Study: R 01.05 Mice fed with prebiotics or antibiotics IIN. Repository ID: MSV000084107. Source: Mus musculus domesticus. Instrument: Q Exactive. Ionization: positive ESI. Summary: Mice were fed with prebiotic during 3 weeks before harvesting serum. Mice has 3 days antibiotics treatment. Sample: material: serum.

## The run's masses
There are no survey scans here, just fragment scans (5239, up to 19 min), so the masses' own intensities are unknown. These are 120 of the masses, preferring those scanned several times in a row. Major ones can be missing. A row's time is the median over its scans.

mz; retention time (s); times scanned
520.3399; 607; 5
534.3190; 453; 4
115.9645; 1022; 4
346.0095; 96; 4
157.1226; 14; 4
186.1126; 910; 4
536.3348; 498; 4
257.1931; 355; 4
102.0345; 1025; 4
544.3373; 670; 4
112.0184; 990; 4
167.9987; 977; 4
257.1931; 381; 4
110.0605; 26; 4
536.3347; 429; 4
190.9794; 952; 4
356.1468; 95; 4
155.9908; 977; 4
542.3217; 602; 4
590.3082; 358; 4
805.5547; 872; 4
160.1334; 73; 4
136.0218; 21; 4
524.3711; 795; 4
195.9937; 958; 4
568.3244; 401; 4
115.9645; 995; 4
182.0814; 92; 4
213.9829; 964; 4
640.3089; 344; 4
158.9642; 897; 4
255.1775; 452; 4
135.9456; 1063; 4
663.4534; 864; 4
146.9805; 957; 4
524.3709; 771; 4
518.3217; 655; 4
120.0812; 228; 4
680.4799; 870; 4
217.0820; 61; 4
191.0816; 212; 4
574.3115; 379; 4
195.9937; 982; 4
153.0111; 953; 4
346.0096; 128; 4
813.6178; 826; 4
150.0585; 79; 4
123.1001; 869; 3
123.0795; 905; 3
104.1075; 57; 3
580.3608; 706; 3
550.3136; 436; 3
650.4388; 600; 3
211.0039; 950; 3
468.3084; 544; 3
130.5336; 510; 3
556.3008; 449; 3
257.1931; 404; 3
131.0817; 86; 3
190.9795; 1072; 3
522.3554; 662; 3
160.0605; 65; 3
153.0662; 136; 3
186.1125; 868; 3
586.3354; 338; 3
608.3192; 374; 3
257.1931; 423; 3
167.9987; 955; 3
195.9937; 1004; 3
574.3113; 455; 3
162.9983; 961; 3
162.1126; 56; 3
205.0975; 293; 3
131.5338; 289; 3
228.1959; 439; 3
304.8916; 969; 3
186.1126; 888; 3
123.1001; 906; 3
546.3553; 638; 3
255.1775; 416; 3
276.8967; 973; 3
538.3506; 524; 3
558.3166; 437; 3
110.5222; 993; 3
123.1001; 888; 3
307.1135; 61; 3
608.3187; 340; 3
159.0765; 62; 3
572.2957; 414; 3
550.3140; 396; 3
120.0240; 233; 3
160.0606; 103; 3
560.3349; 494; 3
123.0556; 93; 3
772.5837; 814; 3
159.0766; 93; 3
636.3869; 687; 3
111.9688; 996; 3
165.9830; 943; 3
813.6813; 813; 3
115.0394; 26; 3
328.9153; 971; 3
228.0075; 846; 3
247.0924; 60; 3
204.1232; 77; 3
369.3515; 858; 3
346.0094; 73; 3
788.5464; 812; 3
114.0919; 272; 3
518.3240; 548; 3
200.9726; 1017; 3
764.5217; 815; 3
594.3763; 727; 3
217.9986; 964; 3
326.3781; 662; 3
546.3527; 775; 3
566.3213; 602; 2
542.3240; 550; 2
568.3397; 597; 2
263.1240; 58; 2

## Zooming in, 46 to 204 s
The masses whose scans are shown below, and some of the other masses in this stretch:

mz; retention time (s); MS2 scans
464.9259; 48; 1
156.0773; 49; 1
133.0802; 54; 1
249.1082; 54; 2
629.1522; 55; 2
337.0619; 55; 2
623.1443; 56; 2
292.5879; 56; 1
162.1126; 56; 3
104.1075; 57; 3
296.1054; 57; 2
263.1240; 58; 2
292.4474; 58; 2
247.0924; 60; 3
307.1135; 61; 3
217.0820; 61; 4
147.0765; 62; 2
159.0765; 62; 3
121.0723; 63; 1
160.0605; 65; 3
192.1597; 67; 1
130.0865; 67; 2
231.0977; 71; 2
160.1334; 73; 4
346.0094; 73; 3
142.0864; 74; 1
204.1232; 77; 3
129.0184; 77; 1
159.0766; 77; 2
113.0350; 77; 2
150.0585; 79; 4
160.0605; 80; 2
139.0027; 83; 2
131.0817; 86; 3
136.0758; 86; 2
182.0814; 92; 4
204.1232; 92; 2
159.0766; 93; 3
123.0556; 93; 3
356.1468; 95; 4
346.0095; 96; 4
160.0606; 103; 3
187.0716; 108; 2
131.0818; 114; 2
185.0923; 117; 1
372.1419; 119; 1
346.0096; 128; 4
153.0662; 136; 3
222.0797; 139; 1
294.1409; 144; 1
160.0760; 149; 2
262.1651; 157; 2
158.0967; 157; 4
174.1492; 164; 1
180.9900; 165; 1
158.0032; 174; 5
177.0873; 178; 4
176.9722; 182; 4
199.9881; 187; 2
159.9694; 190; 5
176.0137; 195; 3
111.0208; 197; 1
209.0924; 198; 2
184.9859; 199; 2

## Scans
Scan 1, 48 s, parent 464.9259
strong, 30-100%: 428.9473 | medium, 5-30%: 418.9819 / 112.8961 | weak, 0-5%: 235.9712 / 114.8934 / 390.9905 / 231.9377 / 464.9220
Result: Reads as inorganic or metal-containing ion.

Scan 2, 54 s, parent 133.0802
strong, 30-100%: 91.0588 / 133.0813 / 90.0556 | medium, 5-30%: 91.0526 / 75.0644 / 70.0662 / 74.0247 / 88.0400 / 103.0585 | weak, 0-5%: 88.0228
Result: Composition C4H10N3O2+; not identified further. What was isolated is the M+1 isotope of that ion.

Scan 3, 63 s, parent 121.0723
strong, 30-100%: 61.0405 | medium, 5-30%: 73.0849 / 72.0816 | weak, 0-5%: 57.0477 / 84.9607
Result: Ion formula probably C2H9N4O2+.

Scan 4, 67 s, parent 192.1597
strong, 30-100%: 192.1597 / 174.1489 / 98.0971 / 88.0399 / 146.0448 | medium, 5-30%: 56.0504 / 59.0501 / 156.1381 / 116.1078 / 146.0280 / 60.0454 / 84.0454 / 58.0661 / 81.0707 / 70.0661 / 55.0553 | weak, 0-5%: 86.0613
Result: Losses from the precursor: H2O to 174.1489, 2 H2O to 156.1381. [M+H]+ of C9H21NO3, probably Triisopropanolamine, CC(O)CN(CC(C)O)CC(C)O. Class: Organonitrogen compounds.
Ranked candidates for C9H21NO3 [M+H]+:
- 0.77 Triisopropanolamine, CC(O)CN(CC(C)O)CC(C)O
- 0.23 other

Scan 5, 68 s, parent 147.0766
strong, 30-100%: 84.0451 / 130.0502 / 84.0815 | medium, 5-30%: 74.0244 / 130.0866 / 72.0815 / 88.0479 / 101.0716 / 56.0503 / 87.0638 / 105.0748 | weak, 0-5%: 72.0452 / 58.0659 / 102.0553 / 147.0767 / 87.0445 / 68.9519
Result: Losses from the precursor: NH3 to 130.0502. [M+H]+ of C5H10N2O3, probably Glutamine, NC(=O)CCC(N)C(=O)O. Class: Carboxylic acids and derivatives.
Ranked candidates for C5H10N2O3 [M+H]+:
- 0.87 Glutamine, NC(=O)CCC(N)C(=O)O
- 0.13 other

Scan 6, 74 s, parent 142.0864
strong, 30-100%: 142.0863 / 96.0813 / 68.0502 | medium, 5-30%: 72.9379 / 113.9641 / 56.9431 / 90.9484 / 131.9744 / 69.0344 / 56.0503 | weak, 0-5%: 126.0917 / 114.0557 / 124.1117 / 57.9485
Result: Losses from the precursor: CH2O2 to 96.0813. Ion formula probably C7H12NO2+. This scan alone may not settle the call.

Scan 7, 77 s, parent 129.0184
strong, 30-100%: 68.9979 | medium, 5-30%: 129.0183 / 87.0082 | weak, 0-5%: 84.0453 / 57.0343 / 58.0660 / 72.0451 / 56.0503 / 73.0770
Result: Losses from the precursor: C2H4O2 to 68.9979. Ion formula probably C5H5O4+. This scan alone may not settle the call.

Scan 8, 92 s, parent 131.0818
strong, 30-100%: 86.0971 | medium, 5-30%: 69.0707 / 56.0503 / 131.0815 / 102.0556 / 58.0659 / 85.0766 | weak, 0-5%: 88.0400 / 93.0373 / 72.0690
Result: Losses from the precursor: C2H5NO2 to 56.0503. Ion C5H11N2O2+, likely [M+H]+ of C5H10N2O2; structure open. Some main peaks are unassigned, so the spectrum may be mixed.

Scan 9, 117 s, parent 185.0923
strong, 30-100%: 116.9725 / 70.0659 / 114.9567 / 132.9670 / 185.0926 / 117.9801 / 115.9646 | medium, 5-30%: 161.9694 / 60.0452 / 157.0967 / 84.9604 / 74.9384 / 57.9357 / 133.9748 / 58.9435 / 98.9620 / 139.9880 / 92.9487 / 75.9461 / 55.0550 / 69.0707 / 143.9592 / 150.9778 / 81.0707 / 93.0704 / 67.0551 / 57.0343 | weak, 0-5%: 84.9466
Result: Peaks explained: 70.0659 C4H8N+, 69.0707 C5H9+, 60.0452 C2H6NO+, 55.0550 C4H7+. Ion formula probably C8H13N2O3+. Some main peaks are unassigned, so the spectrum may be mixed.

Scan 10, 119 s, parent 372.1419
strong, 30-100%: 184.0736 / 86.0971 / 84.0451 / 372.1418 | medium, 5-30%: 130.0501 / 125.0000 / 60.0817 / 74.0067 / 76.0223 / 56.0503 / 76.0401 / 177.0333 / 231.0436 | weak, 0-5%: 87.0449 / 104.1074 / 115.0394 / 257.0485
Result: Low-mass fragments fit 130.0501 C5H8NO3+, 86.0971 C5H12N+, 84.0451 C4H6NO+, 60.0817 C3H10N+, 56.0503 C3H6N+. Possible markers: 84.0451 (glutamate or glutamine fragment). No confident formula. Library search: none.

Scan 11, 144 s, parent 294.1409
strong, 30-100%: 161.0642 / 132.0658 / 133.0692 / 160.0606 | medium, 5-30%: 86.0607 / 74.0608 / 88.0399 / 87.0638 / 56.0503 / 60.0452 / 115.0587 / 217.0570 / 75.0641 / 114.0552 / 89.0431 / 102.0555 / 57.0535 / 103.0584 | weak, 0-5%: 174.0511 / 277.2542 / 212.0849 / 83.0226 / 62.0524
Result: Low-mass fragments fit 132.0658 C5H10NO3+, 88.0399 C3H6NO2+, 86.0607 C4H8NO+, 74.0608 C3H8NO+, 56.0503 C3H6N+. No confident formula. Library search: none.

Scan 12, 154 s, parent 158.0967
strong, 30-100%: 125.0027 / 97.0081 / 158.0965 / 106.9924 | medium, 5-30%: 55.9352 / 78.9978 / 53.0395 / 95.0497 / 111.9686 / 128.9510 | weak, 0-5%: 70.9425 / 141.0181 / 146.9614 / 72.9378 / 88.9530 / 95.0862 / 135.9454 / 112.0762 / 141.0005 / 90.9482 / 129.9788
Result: Low-mass fragments fit 53.0395 C4H5+. No confident formula. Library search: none.

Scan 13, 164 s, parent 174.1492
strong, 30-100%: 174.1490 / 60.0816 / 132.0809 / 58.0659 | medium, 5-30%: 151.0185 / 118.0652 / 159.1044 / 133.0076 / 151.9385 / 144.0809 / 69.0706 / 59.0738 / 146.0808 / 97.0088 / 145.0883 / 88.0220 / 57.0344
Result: Composition C9H20NO2+; not identified further.

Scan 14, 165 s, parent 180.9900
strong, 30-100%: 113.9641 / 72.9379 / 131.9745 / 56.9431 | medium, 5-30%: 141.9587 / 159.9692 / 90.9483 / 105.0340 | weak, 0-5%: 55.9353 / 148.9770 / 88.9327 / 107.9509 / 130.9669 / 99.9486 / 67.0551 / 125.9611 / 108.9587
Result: Reads as inorganic or metal-containing ion.

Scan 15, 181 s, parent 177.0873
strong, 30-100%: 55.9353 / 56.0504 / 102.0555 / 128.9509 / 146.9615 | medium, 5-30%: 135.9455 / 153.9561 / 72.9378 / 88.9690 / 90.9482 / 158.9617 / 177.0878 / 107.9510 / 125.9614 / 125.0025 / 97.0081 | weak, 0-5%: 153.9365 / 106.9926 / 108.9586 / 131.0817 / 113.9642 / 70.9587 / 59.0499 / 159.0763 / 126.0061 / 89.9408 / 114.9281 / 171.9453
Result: Losses from the precursor: C2H5NO2 to 102.0555. Fragment formulas: 131.0817 C5H11N2O2+, 102.0555 C4H8NO2+, 56.0504 C3H6N+. Composition C6H13N2O4+; not identified further. Some main peaks are unassigned, so the spectrum may be mixed.

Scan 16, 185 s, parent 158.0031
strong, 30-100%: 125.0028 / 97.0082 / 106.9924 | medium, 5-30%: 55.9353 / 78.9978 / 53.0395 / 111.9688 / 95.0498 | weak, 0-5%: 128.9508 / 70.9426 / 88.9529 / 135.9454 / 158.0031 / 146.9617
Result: Low-mass fragments fit 53.0395 C4H5+. No confident formula. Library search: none.

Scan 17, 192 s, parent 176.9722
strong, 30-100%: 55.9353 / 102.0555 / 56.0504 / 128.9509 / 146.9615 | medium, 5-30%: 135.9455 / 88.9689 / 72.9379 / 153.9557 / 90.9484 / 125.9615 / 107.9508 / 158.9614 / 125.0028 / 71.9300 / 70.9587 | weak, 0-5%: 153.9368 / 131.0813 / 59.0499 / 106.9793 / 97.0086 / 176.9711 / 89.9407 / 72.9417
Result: Probably not a sample metabolite as such: iron adduct ion, FeC3H7NO4+. This scan alone may not settle the call.

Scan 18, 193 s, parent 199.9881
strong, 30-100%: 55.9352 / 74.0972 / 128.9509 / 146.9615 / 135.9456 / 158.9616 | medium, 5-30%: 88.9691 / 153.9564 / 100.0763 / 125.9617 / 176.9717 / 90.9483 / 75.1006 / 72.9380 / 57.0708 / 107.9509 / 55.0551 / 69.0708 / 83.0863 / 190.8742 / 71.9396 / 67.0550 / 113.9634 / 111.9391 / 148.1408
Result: Reads as inorganic or metal-containing ion.

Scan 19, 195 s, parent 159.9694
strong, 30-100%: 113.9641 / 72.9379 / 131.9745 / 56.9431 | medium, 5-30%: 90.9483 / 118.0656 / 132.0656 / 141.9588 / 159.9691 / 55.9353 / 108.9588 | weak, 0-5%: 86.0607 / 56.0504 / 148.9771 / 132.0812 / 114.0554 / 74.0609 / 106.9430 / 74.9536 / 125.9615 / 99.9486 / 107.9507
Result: Reads as inorganic or metal-containing ion.

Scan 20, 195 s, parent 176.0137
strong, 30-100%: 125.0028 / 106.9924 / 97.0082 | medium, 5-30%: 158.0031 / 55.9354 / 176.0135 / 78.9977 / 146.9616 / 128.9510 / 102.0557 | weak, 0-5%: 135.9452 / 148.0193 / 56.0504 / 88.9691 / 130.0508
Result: Losses from the precursor: H2O to 158.0031. No confident formula. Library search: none.

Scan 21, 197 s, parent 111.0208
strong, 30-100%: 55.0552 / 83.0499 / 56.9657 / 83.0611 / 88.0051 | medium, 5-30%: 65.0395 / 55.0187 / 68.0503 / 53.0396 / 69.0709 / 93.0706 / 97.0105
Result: Low-mass fragments fit 55.0187 C3H3O+. No confident formula. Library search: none.

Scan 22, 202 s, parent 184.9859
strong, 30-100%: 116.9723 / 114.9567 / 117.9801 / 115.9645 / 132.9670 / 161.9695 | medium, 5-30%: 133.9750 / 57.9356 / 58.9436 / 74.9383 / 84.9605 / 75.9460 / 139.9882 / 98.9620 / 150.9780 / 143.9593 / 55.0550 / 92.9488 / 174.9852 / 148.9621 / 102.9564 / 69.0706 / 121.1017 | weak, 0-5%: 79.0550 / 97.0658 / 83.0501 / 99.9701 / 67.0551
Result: Reads as inorganic or metal-containing ion.

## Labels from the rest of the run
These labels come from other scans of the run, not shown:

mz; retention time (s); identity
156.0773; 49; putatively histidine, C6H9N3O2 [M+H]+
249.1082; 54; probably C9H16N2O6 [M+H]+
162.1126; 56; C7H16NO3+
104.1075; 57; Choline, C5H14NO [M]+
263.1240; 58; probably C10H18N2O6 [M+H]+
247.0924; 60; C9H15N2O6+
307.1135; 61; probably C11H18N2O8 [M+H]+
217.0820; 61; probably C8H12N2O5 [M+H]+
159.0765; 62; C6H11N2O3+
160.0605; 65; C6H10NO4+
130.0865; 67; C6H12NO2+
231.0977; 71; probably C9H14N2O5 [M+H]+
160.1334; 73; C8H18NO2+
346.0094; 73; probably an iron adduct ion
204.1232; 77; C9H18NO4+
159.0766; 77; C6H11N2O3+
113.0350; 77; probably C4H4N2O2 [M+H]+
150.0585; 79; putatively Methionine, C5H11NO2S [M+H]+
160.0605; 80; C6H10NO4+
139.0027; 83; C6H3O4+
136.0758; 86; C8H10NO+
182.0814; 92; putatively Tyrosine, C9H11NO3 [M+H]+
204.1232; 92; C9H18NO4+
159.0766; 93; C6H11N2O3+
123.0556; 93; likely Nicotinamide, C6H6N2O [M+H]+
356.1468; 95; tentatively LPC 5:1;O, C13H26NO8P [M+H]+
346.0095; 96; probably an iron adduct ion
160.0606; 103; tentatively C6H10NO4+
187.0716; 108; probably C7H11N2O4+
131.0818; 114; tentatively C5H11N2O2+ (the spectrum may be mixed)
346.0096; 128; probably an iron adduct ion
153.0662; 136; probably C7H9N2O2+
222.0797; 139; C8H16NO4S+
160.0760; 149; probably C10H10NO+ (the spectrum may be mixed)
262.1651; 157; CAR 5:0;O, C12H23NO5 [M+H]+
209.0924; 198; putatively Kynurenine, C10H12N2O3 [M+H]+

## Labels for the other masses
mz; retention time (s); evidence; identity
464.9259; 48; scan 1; probably an inorganic or metal-containing ion
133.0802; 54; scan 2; perhaps an isotope peak of C4H10N3O2+
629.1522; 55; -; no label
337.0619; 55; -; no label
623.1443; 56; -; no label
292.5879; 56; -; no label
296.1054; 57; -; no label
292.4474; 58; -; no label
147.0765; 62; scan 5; likely Glutamine, C5H10N2O3 [M+H]+
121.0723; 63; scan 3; tentatively C2H9N4O2+
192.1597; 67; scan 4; likely Triisopropanolamine, C9H21NO3 [M+H]+, usually a lab contaminant
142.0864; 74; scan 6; tentatively C7H12NO2+
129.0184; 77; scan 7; tentatively C5H5O4+
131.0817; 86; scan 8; probably C5H10N2O2 [M+H]+ (the spectrum may be mixed)
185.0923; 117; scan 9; tentatively C8H13N2O3+ (the spectrum may be mixed)
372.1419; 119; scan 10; no label
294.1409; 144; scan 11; no label
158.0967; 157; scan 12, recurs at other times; no label (perhaps background, or a peak's tail)
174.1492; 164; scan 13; probably C9H20NO2+
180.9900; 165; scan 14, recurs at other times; probably an inorganic or metal-containing ion (perhaps background, or a peak's tail)
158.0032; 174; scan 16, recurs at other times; no label (perhaps background, or a peak's tail)
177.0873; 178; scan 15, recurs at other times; probably C6H13N2O4+ (the spectrum may be mixed) (perhaps background, or a peak's tail)
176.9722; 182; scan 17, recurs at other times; probably an iron adduct ion (perhaps background, or a peak's tail)
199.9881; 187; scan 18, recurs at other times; probably an inorganic or metal-containing ion (perhaps background, or a peak's tail)
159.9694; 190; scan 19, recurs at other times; probably an inorganic or metal-containing ion (perhaps background, or a peak's tail)
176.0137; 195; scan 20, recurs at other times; no label (perhaps background, or a peak's tail)
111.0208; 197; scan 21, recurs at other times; no label (perhaps background, or a peak's tail)
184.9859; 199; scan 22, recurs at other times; probably an inorganic or metal-containing ion (perhaps background, or a peak's tail)